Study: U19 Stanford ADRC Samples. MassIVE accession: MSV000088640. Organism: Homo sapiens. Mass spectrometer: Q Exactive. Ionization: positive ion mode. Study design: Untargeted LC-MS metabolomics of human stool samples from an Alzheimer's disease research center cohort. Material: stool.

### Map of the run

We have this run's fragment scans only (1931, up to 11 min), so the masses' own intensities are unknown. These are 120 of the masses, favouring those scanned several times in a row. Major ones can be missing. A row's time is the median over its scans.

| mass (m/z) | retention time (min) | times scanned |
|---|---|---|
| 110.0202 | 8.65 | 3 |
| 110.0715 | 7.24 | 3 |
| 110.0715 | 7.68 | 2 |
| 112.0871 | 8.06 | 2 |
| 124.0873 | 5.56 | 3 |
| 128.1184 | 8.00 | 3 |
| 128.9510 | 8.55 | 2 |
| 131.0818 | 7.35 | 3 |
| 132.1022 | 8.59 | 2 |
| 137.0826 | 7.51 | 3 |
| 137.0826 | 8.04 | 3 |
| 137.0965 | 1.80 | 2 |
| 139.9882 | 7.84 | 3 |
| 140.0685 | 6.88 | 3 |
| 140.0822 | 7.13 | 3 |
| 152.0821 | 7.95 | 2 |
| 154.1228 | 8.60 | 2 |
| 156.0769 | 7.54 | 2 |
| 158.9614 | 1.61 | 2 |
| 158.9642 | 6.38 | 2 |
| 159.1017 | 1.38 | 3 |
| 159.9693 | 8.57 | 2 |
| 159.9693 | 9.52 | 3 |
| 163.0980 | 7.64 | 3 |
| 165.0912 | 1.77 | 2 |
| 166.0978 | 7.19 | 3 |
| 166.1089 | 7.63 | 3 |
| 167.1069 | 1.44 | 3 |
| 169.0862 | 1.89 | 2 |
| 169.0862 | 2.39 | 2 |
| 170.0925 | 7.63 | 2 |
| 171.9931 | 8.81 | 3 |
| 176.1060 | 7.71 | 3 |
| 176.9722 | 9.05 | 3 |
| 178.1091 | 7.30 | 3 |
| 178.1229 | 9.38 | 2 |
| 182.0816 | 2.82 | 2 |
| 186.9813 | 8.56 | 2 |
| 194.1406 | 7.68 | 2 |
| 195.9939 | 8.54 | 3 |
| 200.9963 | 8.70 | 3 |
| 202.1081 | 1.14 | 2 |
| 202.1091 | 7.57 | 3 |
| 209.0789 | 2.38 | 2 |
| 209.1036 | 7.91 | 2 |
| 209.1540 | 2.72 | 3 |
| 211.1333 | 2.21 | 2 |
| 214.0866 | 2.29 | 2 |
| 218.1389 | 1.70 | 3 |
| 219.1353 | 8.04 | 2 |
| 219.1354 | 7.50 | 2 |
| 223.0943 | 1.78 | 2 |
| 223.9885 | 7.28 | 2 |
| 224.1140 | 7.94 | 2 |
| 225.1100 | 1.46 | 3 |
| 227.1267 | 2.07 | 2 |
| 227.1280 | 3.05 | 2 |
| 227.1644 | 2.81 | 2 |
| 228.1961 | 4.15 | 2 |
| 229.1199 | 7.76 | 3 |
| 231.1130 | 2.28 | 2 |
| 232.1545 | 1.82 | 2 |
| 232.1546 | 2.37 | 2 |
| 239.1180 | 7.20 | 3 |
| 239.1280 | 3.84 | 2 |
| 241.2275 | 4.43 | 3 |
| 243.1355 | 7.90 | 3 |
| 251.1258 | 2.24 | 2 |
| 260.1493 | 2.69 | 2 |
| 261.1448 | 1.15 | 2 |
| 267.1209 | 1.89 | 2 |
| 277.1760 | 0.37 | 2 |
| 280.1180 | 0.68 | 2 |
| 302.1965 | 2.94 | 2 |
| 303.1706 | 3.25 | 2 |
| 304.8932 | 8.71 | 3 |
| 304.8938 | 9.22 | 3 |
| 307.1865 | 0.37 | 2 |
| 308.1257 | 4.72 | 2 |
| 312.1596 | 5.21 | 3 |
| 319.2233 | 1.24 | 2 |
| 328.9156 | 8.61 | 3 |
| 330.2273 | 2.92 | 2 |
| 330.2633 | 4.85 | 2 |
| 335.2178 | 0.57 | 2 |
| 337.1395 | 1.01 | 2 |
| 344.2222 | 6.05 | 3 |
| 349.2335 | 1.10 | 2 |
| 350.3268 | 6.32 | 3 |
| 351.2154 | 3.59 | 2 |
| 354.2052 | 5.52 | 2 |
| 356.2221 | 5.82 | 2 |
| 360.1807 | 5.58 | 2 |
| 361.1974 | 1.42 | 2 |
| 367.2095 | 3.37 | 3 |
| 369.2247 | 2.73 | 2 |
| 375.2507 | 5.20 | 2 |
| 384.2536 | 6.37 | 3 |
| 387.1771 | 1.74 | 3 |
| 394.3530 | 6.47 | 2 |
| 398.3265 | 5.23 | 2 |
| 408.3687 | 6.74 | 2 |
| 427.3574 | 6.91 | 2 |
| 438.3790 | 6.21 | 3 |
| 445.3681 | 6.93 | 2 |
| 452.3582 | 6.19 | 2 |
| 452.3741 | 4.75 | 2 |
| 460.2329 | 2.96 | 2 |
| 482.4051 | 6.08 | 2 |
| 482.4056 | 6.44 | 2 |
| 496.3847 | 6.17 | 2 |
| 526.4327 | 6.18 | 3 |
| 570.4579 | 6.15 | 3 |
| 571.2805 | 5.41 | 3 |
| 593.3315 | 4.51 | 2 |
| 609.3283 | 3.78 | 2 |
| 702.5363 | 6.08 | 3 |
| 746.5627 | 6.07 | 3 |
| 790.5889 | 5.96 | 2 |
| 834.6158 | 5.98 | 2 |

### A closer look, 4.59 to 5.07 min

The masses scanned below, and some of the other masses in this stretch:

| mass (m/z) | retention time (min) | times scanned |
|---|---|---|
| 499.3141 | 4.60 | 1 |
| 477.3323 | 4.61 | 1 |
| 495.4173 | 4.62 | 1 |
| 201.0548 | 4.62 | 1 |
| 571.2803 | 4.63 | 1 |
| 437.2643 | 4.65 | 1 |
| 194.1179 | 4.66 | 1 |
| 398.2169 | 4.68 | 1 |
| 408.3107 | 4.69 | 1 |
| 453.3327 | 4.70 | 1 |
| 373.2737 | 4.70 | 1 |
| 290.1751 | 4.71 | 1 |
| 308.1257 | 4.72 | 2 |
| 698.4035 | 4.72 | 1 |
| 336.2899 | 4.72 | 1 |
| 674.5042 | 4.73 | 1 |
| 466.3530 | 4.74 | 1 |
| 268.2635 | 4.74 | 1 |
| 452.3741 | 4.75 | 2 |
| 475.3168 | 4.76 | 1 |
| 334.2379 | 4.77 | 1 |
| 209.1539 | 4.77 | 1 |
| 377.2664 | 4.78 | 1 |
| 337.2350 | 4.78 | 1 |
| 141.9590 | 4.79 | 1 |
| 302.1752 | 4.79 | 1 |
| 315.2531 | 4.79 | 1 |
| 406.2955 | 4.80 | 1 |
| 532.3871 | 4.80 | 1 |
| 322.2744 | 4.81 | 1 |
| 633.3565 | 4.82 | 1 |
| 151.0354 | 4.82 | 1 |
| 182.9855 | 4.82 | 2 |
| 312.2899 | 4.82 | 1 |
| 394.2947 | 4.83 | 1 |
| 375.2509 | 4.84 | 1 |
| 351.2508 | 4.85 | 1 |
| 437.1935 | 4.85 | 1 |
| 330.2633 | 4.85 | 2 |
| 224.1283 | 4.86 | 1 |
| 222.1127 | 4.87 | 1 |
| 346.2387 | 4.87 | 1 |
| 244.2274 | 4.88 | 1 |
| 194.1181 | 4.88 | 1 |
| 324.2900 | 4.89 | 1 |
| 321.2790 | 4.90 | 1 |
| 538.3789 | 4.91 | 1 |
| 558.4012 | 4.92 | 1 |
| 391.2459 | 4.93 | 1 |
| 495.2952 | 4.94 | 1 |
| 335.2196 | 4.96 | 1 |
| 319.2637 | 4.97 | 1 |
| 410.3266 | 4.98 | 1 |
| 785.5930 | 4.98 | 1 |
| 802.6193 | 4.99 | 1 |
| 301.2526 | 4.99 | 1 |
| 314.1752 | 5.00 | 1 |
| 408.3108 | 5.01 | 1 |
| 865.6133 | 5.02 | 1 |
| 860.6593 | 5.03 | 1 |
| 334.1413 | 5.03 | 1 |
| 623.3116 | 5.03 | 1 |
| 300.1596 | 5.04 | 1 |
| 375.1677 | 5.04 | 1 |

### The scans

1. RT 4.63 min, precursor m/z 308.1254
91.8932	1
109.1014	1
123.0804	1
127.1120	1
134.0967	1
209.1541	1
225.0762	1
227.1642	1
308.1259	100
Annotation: Tentative composition C17H19NNaO3+. This scan alone may not settle the call. Confidence 0.65.
Peaks: m/z 308.1259 C17H19NNaO3+ precursor; m/z 225.0762 C12H12NNaO2+•; m/z 134.0967 C9H12N+; m/z 127.1120 C8H15O+; m/z 123.0804 C8H11O+; m/z 109.1014 C8H13+

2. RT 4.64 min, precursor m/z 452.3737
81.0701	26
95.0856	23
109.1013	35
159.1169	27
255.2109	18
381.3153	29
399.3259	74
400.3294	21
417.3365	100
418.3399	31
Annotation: Tentative composition C27H50NO4+. Confidence 0.61.
Peaks: m/z 417.3365 C27H45O3+ loss of H2O + NH3; m/z 399.3259 C27H43O2+ loss of 2 H2O + NH3; m/z 381.3153 C27H41O+; m/z 159.1169 C12H15+; m/z 109.1013 C8H13+; m/z 95.0856 C7H11+; m/z 81.0701 C6H9+

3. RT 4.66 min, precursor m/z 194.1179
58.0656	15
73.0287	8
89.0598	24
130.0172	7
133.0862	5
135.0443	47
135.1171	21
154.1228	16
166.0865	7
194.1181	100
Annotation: Tentative composition C11H16NO2+. Confidence 0.64.
Chance of each structure for C11H16NO2 [M]+: 0.37 (3-carboxyphenyl)methyl-trimethylazanium, C[N+](C)(C)Cc1cccc(C(=O)O)c1; 0.11 (4-carboxyphenyl)methyl-trimethylazanium, C[N+](C)(C)Cc1ccc(C(=O)O)cc1; 0.52 something else
Peaks: m/z 194.1181 C11H16NO2+ precursor; m/z 166.0865 C9H12NO2+ loss of C2H4; m/z 135.1171 C10H15+ loss of CHNO2; m/z 135.0443 C8H7O2+ loss of C3H9N; m/z 73.0287 C3H5O2+; m/z 58.0656 C3H8N+

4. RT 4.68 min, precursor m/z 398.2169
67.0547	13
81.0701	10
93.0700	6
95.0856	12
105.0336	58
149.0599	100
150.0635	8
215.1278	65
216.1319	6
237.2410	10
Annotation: Likely formula C20H28O7 ([M+NH4]+, ion C20H32NO7+). Confidence 0.97. Class: Benzene and substituted derivatives.
Chance of each structure for C20H28O7 [M+NH4]+: 0.20 O=C(O)CCCCCCCC(=O)OCCOCCOC(=O)c1ccccc1 (in silico); 0.80 something else
Peaks: m/z 215.1278 C11H19O4+; m/z 149.0599 C9H9O2+; m/z 105.0336 C7H5O+; m/z 95.0856 C7H11+; m/z 93.0700 C7H9+; m/z 81.0701 C6H9+; m/z 67.0547 C5H7+

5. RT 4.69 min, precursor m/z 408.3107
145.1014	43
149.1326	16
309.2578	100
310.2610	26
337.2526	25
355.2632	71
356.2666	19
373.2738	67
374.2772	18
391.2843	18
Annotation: Tentative: 12-Ketolithocholic acid (C24H38O4, [M+NH4]+), CC(CCC(=O)O)C1CCC2C3CCC4CC(O)CCC4(C)C3CC(=O)C12C, or a close isomer.
Peaks: m/z 391.2843 C24H39O4+ loss of NH3; m/z 373.2738 C24H37O3+ loss of H2O + NH3; m/z 355.2632 C24H35O2+ loss of 2 H2O + NH3; m/z 337.2526 C24H33O+; m/z 309.2578 C23H33+; m/z 149.1326 C11H17+; m/z 145.1014 C11H13+

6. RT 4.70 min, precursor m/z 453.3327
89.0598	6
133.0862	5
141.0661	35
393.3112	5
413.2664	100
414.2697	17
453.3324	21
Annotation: Tentative composition C25H45N2O5+. This ion alone may not settle the call. Much of the strong signal is not assigned to this ion.

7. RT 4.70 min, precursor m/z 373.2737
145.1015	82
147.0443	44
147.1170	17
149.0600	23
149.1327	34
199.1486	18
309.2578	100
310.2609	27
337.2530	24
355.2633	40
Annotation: Appears at about the same time as scan 5, and the two masses fit one molecule, C24H38O4, as [M+NH4]+ there and [M+H-H2O]+ here. That would make the ion C24H37O3+.
Peaks: m/z 355.2633 C24H35O2+ loss of H2O; m/z 337.2530 C24H33O+ loss of 2 H2O; m/z 309.2578 C23H33+ loss of CH2O2 + H2O; m/z 199.1486 C15H19+; m/z 149.1327 C11H17+; m/z 149.0600 C9H9O2+; m/z 147.1170 C11H15+; m/z 147.0443 C9H7O2+; m/z 145.1015 C11H13+

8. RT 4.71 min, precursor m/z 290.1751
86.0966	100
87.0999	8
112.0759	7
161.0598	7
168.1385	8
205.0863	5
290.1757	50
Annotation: [M+H]+ of Tetrahydropiperine (C17H23NO3); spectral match. O=C(CCCCc1ccc2c(c1)OCO2)N1CCCCC1.
Peaks: m/z 290.1757 C17H24NO3+ precursor; m/z 205.0863 C12H13O3+ from *C(=O)CCCCc1ccc2c(c1)OCO2; m/z 168.1385 C10H18NO+ from *CCCCC(=O)N1CCCCC1; m/z 161.0598 C10H9O2+; m/z 112.0759 C6H10NO+ from *C(=O)N1CCCCC1; m/z 86.0966 C5H12N+ from *N1CCCCC1

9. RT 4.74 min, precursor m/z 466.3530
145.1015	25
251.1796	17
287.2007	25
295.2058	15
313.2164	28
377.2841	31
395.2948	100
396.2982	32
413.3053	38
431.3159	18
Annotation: Likely formula C27H44O5 ([M+NH4]+, ion C27H48NO5+). Confidence 0.98.
Chance of each structure for C27H44O5 [M+NH4]+: 0.15 3alpha,12alpha-Dihydroxy-7-oxo-5beta-cholestan-26-oic acid, CC(CCCC(C)C1CCC2C3C(=O)CC4CC(O)CCC4(C)C3CC(O)C12C)C(=O)O; 0.04 CC1(C)CCC(C(C)(O)C2CCC3(O)C4=CCC5CC(O)C(O)CC5(C)C4CCC23C)O1; 0.81 something else
Peaks: m/z 431.3159 C27H43O4+ loss of H2O + NH3; m/z 413.3053 C27H41O3+ loss of 2 H2O + NH3; m/z 395.2948 C27H39O2+; m/z 377.2841 C27H37O+; m/z 251.1796 C19H23+; m/z 145.1015 C11H13+

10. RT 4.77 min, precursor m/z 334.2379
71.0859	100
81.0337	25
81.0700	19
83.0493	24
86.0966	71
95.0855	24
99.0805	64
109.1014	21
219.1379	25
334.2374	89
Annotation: Tentative composition C20H32NO3+. Confidence 0.77.
Peaks: m/z 334.2374 C20H32NO3+ precursor; m/z 219.1379 C14H19O2+; m/z 109.1014 C8H13+; m/z 99.0805 C6H11O+; m/z 95.0855 C7H11+; m/z 83.0493 C5H7O+; m/z 81.0700 C6H9+; m/z 81.0337 C5H5O+; m/z 71.0859 C5H11+

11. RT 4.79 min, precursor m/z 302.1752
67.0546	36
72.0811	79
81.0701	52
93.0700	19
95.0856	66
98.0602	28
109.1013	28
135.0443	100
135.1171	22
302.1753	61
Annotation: [M+H]+ of C18H23NO3; best candidate, uncertain: Piperamide-C7:1, O=C(CCCCC=Cc1ccc2c(c1)OCO2)N1CCCC1. Confidence 0.69.
Chance of each structure for C18H23NO3 [M+H]+: 0.69 Piperamide-C7:1, O=C(CCCCC=Cc1ccc2c(c1)OCO2)N1CCCC1; 0.31 something else
Peaks: m/z 302.1753 C18H24NO3+ precursor; m/z 135.1171 C10H15+; m/z 135.0443 C8H7O2+; m/z 109.1013 C8H13+; m/z 98.0602 C5H8NO+; m/z 95.0856 C7H11+; m/z 93.0700 C7H9+; m/z 81.0701 C6H9+; m/z 72.0811 C4H10N+; m/z 67.0546 C5H7+

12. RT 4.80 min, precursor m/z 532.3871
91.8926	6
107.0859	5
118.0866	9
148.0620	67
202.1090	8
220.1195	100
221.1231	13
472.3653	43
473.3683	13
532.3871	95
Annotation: Neutral losses: C2H4O2 to 472.3653. Low-mass fragments fit 148.0620 C6H6N5+, 118.0866 C5H12NO2+.

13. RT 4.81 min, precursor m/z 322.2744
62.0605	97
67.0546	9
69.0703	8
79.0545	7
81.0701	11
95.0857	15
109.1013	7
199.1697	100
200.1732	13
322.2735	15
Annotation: [M+H]+ of NAE 18:3, C20H35NO2 (rule-based lipid annotation).
Peaks: m/z 322.2735 C20H36NO2+ precursor; m/z 199.1697 C12H23O2+; m/z 109.1013 C8H13+; m/z 95.0857 C7H11+; m/z 81.0701 C6H9+; m/z 79.0545 C6H7+; m/z 69.0703 C5H9+; m/z 67.0546 C5H7+; m/z 62.0605 C2H8NO+

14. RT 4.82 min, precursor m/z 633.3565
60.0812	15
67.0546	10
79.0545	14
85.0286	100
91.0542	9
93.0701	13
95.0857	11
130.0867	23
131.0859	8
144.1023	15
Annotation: Low-mass fragments fit 144.1023 C7H14NO2+, 131.0859 C10H11+, 130.0867 C6H12NO2+, 95.0857 C7H11+, 93.0701 C7H9+, 91.0542 C7H7+, 85.0286 C4H5O2+, 79.0545 C6H7+, 67.0546 C5H7+, 60.0812 C3H10N+. Formula candidates: C34H53N2O7S+ 0.20.

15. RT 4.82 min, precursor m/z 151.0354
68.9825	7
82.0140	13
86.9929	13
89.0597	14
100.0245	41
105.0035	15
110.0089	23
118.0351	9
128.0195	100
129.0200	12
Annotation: Reads as magnesium adduct ion (MgC5H7N2O2+). Confidence 0.79.

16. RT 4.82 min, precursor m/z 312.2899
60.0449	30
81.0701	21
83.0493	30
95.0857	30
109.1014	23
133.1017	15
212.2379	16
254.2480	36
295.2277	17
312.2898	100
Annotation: Tentative composition C19H38NO2+. Confidence 0.77.
Peaks: m/z 312.2898 C19H38NO2+ precursor; m/z 254.2480 C16H32NO+ loss of C3H6O; m/z 212.2379 C14H30N+; m/z 133.1017 C10H13+; m/z 109.1014 C8H13+; m/z 95.0857 C7H11+; m/z 83.0493 C5H7O+; m/z 81.0701 C6H9+; m/z 60.0449 C2H6NO+

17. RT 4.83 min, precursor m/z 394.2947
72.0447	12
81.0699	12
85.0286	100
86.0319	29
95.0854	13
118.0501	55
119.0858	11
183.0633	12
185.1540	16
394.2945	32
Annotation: Tentative composition C23H40NO4+. This scan alone may not settle the call. Confidence 0.79.
Peaks: m/z 394.2945 C23H40NO4+ precursor; m/z 185.1540 C11H21O2+; m/z 119.0858 C9H11+; m/z 118.0501 C4H8NO3+; m/z 95.0854 C7H11+; m/z 85.0286 C4H5O2+; m/z 81.0699 C6H9+; m/z 72.0447 C3H6NO+

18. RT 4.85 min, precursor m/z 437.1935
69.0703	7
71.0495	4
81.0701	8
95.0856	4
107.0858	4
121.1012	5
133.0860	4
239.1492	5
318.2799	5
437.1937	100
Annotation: Tentative composition C24H30NaO6+. Confidence 0.59.
Peaks: m/z 437.1937 C24H30NaO6+ precursor; m/z 239.1492 C10H23O6+; m/z 121.1012 C9H13+; m/z 107.0858 C8H11+; m/z 95.0856 C7H11+; m/z 81.0701 C6H9+; m/z 71.0495 C4H7O+; m/z 69.0703 C5H9+

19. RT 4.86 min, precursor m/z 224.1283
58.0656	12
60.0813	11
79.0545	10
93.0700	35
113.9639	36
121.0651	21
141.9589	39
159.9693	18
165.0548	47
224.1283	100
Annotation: Tentative composition C12H18NO3+. Confidence 0.85.
Peaks: m/z 224.1283 C12H18NO3+ precursor; m/z 165.0548 C9H9O3+ loss of C3H9N; m/z 121.0651 C8H9O+; m/z 93.0700 C7H9+; m/z 79.0545 C6H7+; m/z 60.0813 C3H10N+; m/z 58.0656 C3H8N+

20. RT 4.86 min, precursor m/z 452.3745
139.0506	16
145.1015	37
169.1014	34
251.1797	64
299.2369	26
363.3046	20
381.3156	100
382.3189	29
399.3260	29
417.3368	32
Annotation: Likely formula C27H46O4 ([M+NH4]+, ion C27H50NO4+). Confidence 0.90. Class: Steroids and steroid derivatives.
Chance of each structure for C27H46O4 [M+NH4]+: 0.08 CC(CO)CCCC(C)C1CCC2C3C(O)C=C4CC(O)CCC4(C)C3CC(O)C12C; 0.05 5-Cholestene-3beta,7alpha,12alpha,25-tetrol, CC(CCCC(C)(C)O)C1CCC2C3C(O)C=C4CC(O)CCC4(C)C3CC(O)C12C; 0.87 something else
Peaks: m/z 417.3368 C27H45O3+ loss of H2O + NH3; m/z 399.3260 C27H43O2+ loss of 2 H2O + NH3; m/z 381.3156 C27H41O+; m/z 363.3046 C27H39+; m/z 169.1014 C13H13+; m/z 145.1015 C11H13+

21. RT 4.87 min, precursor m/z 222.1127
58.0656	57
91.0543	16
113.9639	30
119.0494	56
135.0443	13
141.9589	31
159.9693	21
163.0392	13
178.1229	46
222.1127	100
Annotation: Tentative composition C12H16NO3+. Confidence 0.85.
Peaks: m/z 222.1127 C12H16NO3+ precursor; m/z 178.1229 C11H16NO+ loss of CO2; m/z 163.0392 C9H7O3+ loss of C3H9N; m/z 135.0443 C8H7O2+ loss of C4H9NO; m/z 119.0494 C8H7O+; m/z 91.0543 C7H7+; m/z 58.0656 C3H8N+

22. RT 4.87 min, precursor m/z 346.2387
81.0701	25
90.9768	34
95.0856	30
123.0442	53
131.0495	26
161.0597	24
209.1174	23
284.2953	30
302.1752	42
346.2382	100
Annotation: Likely formula C21H31NO3 ([M+H]+, ion C21H32NO3+). This scan alone may not settle the call. Confidence 0.84.
Chance of each structure for C21H31NO3 [M+H]+: 0.20 CC(C)CNC(=O)C=CC=CCCCCCCc1ccc(O)c(O)c1 (in silico); 0.80 something else
Peaks: m/z 346.2382 C21H32NO3+ precursor; m/z 302.1752 C18H24NO3+ loss of C3H8; m/z 209.1174 C12H17O3+; m/z 161.0597 C10H9O2+; m/z 131.0495 C9H7O+; m/z 123.0442 C7H7O2+; m/z 95.0856 C7H11+; m/z 81.0701 C6H9+

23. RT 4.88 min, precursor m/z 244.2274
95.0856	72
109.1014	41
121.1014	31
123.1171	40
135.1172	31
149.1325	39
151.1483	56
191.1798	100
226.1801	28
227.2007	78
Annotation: Composition C14H30NO2+; not identified further. Confidence 1.00.
Peaks: m/z 227.2007 C14H27O2+ loss of NH3; m/z 191.1798 C14H23+ loss of 2 H2O + NH3; m/z 151.1483 C11H19+; m/z 149.1325 C11H17+; m/z 123.1171 C9H15+; m/z 121.1014 C9H13+; m/z 109.1014 C8H13+; m/z 95.0856 C7H11+

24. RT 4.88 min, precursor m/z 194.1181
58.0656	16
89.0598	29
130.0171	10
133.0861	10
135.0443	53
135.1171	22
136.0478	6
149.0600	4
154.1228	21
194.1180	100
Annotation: Tentative composition C11H16NO2+. Confidence 0.64.
Chance of each structure for C11H16NO2 [M]+: 0.37 (3-carboxyphenyl)methyl-trimethylazanium, C[N+](C)(C)Cc1cccc(C(=O)O)c1; 0.11 (4-carboxyphenyl)methyl-trimethylazanium, C[N+](C)(C)Cc1ccc(C(=O)O)cc1; 0.52 something else
Peaks: m/z 194.1180 C11H16NO2+ precursor; m/z 149.0600 C9H9O2+ loss of C2H7N; m/z 135.1171 C10H15+ loss of CHNO2; m/z 135.0443 C8H7O2+ loss of C3H9N; m/z 58.0656 C3H8N+

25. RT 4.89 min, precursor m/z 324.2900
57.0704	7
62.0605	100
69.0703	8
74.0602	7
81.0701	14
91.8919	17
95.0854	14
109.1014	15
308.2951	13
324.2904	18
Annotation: NAE 18:2, C20H37NO2, [M+H]+; N-acylethanolamine by its class-specific fragments.
Peaks: m/z 324.2904 C20H38NO2+ precursor; m/z 109.1014 C8H13+; m/z 95.0854 C7H11+; m/z 81.0701 C6H9+; m/z 74.0602 C3H8NO+; m/z 69.0703 C5H9+; m/z 62.0605 C2H8NO+; m/z 57.0704 C4H9+

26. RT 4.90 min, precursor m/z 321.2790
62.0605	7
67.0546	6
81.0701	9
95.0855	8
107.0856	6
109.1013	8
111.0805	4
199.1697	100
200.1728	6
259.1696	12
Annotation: Likely formula C21H36O2 ([M+H]+, ion C21H37O2+). Confidence 0.72.
Chance of each structure for C21H36O2 [M+H]+: 0.11 pregnanediol, CC(O)C1CCC2C3CCC4CC(O)CCC4(C)C3CCC12C; 0.89 something else
Peaks: m/z 199.1697 C12H23O2+; m/z 111.0805 C7H11O+; m/z 109.1013 C8H13+; m/z 107.0856 C8H11+; m/z 95.0855 C7H11+; m/z 81.0701 C6H9+; m/z 67.0546 C5H7+

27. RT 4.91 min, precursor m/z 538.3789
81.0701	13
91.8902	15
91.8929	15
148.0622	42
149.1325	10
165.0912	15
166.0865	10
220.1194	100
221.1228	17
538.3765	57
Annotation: Low-mass fragments fit 149.1325 C11H17+, 148.0622 C6H6N5+, 81.0701 C6H9+.

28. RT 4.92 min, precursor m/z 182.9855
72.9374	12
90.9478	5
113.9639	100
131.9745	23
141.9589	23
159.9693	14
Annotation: Reads as inorganic or metal-containing ion. Confidence 0.80.

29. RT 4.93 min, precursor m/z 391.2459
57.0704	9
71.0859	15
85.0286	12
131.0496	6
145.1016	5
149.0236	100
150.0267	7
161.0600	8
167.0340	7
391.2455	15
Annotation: Likely formula C21H36O5 ([M+Na]+, ion C21H36NaO5+). This scan alone may not settle the call. Confidence 0.70.
Peaks: m/z 391.2455 C21H36NaO5+ precursor; m/z 167.0340 C8H7O4+; m/z 161.0600 C10H9O2+; m/z 149.0236 C8H5O3+; m/z 145.1016 C11H13+; m/z 131.0496 C9H7O+; m/z 85.0286 C4H5O2+; m/z 71.0859 C5H11+; m/z 57.0704 C4H9+

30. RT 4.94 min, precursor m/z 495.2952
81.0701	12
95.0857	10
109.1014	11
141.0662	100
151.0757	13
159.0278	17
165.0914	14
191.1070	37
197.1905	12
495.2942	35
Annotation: Low-mass fragments fit 141.0662 C6H9N2O2+, 109.1014 C8H13+, 95.0857 C7H11+, 81.0701 C6H9+.

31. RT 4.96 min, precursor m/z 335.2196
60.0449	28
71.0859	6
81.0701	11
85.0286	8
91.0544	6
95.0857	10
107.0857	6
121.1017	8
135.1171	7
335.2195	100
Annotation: Tentative composition C18H32NaO4+. This scan alone may not settle the call. Confidence 0.84.
Peaks: m/z 335.2195 C18H32NaO4+ precursor; m/z 135.1171 C10H15+; m/z 121.1017 C9H13+; m/z 107.0857 C8H11+; m/z 95.0857 C7H11+; m/z 91.0544 C7H7+; m/z 85.0286 C4H5O2+; m/z 81.0701 C6H9+; m/z 71.0859 C5H11+

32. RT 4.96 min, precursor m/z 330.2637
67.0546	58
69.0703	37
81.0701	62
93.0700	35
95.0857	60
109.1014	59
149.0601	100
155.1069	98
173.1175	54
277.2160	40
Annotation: Likely formula C18H32O4 ([M+NH4]+, ion C18H36NO4+). This scan alone may not settle the call. Confidence 0.85.
Peaks: m/z 277.2160 C18H29O2+ loss of 2 H2O + NH3; m/z 173.1175 C9H17O3+; m/z 155.1069 C9H15O2+; m/z 149.0601 C9H9O2+; m/z 109.1014 C8H13+; m/z 95.0857 C7H11+; m/z 93.0700 C7H9+; m/z 81.0701 C6H9+; m/z 69.0703 C5H9+; m/z 67.0546 C5H7+

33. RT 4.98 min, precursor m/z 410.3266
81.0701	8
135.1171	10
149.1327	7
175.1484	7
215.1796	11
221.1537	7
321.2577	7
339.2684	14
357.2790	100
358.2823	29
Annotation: Deoxycholic acid, C24H40O4, [M+NH4]+, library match (level 2). SMILES CC(CCC(=O)O)C1CCC2C3CCC4CC(O)CCC4(C)C3CC(O)C12C Ambiguous: ChenoDeoxyCholic acid (CC(CCC(=O)O)C1CCC2C3C(O)CC4CC(O)CCC4(C)C3CCC12C) fits too.
Peaks: m/z 357.2790 C24H37O2+ loss of 2 H2O + NH3; m/z 339.2684 C24H35O+; m/z 321.2577 C24H33+; m/z 221.1537 C14H21O2+; m/z 215.1796 C16H23+; m/z 175.1484 C13H19+; m/z 149.1327 C11H17+; m/z 135.1171 C10H15+; m/z 81.0701 C6H9+

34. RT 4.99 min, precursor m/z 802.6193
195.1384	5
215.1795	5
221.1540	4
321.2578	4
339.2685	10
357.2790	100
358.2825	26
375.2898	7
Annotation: Appears at about the same time as scan 33, and the two masses fit one molecule, C24H40O4, as [M+NH4]+ there and [2M+NH4]+ here. The ion is then C48H84NO8+.
Peaks: m/z 375.2898 C24H39O3+; m/z 357.2790 C24H37O2+; m/z 339.2685 C24H35O+; m/z 321.2578 C24H33+; m/z 221.1540 C14H21O2+; m/z 215.1795 C16H23+; m/z 195.1384 C12H19O2+

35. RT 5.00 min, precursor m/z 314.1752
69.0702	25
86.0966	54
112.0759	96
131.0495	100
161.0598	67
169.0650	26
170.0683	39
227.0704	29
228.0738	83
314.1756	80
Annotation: Composition C19H24NO3+; not identified further. Confidence 1.00.
Peaks: m/z 314.1756 C19H24NO3+ precursor; m/z 227.0704 C14H11O3+ loss of C5H13N; m/z 169.0650 C12H9O+; m/z 161.0598 C10H9O2+; m/z 131.0495 C9H7O+; m/z 112.0759 C6H10NO+; m/z 86.0966 C5H12N+; m/z 69.0702 C5H9+

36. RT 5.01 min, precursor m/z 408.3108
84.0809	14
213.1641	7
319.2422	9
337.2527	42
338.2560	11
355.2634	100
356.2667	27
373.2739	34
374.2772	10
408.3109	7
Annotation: [M+NH4]+ of C24H38O4; a weak lead is 7alpha-hydroxy-3-oxo-5beta-cholan-24-oate, CC(CCC(=O)O)C1CCC2C3C(O)CC4CC(=O)CCC4(C)C3CCC12C or something close to it. Confidence 0.68.
Chance of each structure for C24H38O4 [M+NH4]+: 0.41 7alpha-hydroxy-3-oxo-5beta-cholan-24-oate, CC(CCC(=O)O)C1CCC2C3C(O)CC4CC(=O)CCC4(C)C3CCC12C; 0.24 12alpha-hydroxy-3-oxo-5beta-cholan-24-oate, CC(CCC(=O)O)C1CCC2C3CCC4CC(=O)CCC4(C)C3CC(O)C12C; 0.06 3beta-Hydroxy-11-oxo-5beta-cholan-24-oic Acid, CC(CCC(=O)O)C1CCC2C3CCC4CC(O)CCC4(C)C3C(=O)CC12C; 0.05 CC(CCC(=O)O)C1CCC2C3CC(=O)C4CC(O)CCC4(C)C3CCC12C; 0.24 something else
Peaks: m/z 408.3109 C24H42NO4+ precursor; m/z 373.2739 C24H37O3+ loss of H2O + NH3; m/z 355.2634 C24H35O2+ loss of 2 H2O + NH3; m/z 337.2527 C24H33O+; m/z 319.2422 C24H31+; m/z 213.1641 C16H21+

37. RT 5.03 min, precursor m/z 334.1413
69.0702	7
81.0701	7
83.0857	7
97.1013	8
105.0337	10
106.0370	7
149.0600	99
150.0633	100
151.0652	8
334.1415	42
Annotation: Composition C19H21NNaO3+; not identified further. This ion alone may not settle the call. Confidence 0.98.
Peaks: m/z 334.1415 C19H21NNaO3+ precursor; m/z 149.0600 C9H9O2+; m/z 105.0337 C7H5O+; m/z 97.1013 C7H13+; m/z 83.0857 C6H11+; m/z 81.0701 C6H9+; m/z 69.0702 C5H9+

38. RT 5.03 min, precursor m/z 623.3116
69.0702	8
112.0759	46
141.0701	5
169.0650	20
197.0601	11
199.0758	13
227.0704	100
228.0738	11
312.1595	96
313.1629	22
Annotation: Composition C38H43N2O6+; not identified further. Confidence 0.99. Class: Benzodioxoles.
Peaks: m/z 312.1595 C19H22NO3+; m/z 227.0704 C14H11O3+; m/z 199.0758 C13H11O2+; m/z 197.0601 C13H9O2+; m/z 169.0650 C12H9O+; m/z 141.0701 C11H9+; m/z 112.0759 C6H10NO+; m/z 69.0702 C5H9+

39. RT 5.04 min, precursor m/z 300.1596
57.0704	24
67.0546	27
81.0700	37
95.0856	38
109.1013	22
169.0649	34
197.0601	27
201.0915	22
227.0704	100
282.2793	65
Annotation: Composition C18H22NO3+; not identified further. Confidence 1.00.
Peaks: m/z 227.0704 C14H11O3+ loss of C4H11N; m/z 201.0915 C13H13O2+ loss of C5H9NO; m/z 197.0601 C13H9O2+; m/z 169.0649 C12H9O+; m/z 109.1013 C8H13+; m/z 95.0856 C7H11+; m/z 81.0700 C6H9+; m/z 67.0546 C5H7+; m/z 57.0704 C4H9+

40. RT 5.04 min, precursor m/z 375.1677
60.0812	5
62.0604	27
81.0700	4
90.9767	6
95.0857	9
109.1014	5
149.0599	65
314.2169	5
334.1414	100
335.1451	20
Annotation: Low-mass fragments fit 95.0857 C7H11+, 62.0604 C2H8NO+, 60.0812 C3H10N+.

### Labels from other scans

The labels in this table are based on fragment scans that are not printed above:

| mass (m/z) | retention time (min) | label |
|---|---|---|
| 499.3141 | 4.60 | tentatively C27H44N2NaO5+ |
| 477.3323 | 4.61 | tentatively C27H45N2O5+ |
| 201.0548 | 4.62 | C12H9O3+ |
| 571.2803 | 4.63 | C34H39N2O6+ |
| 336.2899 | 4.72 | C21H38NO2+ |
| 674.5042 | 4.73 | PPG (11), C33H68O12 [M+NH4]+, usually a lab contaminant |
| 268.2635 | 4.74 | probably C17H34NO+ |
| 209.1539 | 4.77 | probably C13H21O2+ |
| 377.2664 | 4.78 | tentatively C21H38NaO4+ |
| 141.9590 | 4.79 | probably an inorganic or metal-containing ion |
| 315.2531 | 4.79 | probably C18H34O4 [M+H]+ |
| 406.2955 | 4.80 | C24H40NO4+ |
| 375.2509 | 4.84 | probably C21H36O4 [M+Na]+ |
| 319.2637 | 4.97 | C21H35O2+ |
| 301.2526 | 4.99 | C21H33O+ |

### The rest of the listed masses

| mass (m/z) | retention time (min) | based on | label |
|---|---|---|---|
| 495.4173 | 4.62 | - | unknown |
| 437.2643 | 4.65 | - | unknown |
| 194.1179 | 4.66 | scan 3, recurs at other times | tentatively C11H16NO2+ (perhaps background, or a peak's tail) |
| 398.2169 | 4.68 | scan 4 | probably C20H28O7 [M+NH4]+ |
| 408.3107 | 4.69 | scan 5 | tentatively 12-Ketolithocholic acid or an isomer, C24H38O4 [M+NH4]+ |
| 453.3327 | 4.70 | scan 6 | tentatively C25H45N2O5+ (the spectrum may be mixed) |
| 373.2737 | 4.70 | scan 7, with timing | probably [M+H-H2O]+ of the molecule that gives 408.3107 (tentatively 12-Ketolithocholic acid or an isomer) |
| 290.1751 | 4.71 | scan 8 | putatively Tetrahydropiperine, C17H23NO3 [M+H]+ |
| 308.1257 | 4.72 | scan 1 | tentatively C17H19NNaO3+ |
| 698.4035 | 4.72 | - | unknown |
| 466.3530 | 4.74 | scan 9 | probably C27H44O5 [M+NH4]+ |
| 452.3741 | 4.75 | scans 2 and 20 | probably C27H46O4 [M+NH4]+ |
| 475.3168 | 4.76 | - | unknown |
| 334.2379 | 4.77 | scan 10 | tentatively C20H32NO3+ |
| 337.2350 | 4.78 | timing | probably [M+Na]+ of the molecule that gives 315.2531 (C18H34O4) |
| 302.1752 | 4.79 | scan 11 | tentatively Piperamide-C7:1, C18H23NO3 [M+H]+ |
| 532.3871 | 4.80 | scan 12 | unknown |
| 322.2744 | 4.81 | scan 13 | NAE 18:3, C20H35NO2 [M+H]+ |
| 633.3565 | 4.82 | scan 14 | unknown |
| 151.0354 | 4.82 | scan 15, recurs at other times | probably a magnesium adduct ion (perhaps background, or a peak's tail) |
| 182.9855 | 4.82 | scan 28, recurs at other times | probably an inorganic or metal-containing ion (perhaps background, or a peak's tail) |
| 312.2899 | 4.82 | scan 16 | tentatively C19H38NO2+ |
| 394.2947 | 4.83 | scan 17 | tentatively C23H40NO4+ |
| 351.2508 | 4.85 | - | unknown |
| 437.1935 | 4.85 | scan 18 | tentatively C24H30NaO6+ |
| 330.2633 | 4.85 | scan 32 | probably C18H32O4 [M+NH4]+ |
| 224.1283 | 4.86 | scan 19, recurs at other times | tentatively C12H18NO3+ (perhaps background, or a peak's tail) |
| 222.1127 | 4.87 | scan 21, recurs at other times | tentatively C12H16NO3+ (perhaps background, or a peak's tail) |
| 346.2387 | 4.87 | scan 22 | probably C21H31NO3 [M+H]+ |
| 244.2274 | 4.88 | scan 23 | C14H30NO2+ |
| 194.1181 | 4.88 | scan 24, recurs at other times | tentatively C11H16NO2+ (perhaps background, or a peak's tail) |
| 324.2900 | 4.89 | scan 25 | NAE 18:2, C20H37NO2 [M+H]+ |
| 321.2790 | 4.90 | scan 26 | probably C21H36O2 [M+H]+ |
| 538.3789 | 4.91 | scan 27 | unknown |
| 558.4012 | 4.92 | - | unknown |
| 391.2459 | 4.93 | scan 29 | probably C21H36O5 [M+Na]+ |
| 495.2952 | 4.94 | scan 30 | unknown |
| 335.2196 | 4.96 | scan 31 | tentatively C18H32NaO4+ |
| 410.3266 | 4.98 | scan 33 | putatively Deoxycholic acid or an isomer, C24H40O4 [M+NH4]+ |
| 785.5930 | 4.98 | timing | probably [2M+H]+ of the molecule that gives 410.3266 (putatively Deoxycholic acid or an isomer) |
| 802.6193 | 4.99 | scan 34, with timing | probably [2M+NH4]+ of the molecule that gives 410.3266 (putatively Deoxycholic acid or an isomer) |
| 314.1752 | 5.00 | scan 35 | C19H24NO3+ |
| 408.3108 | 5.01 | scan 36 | tentatively 7alpha-hydroxy-3-oxo-5beta-cholan-24-oate or an isomer, C24H38O4 [M+NH4]+ |
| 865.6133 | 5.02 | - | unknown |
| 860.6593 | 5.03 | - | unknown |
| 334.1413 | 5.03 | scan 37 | probably C19H21NNaO3+ |
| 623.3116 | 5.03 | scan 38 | C38H43N2O6+ |
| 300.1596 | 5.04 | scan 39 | C18H22NO3+ |
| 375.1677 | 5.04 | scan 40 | unknown |

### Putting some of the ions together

- At 4.69 min, 2 masses probably come from one molecule, tentatively 12-Ketolithocholic acid or an isomer (C24H38O4): 408.3107 [M+NH4]+ and 373.2737 [M+H-H2O]+.
- At 4.79 min, 2 masses probably come from one molecule, C18H34O4: 315.2531 [M+H]+ and 337.2350 [M+Na]+.
- At 4.98 min, 3 masses probably come from one molecule, putatively Deoxycholic acid or an isomer (C24H40O4): 410.3266 [M+NH4]+, 785.5930 [2M+H]+ and 802.6193 [2M+NH4]+.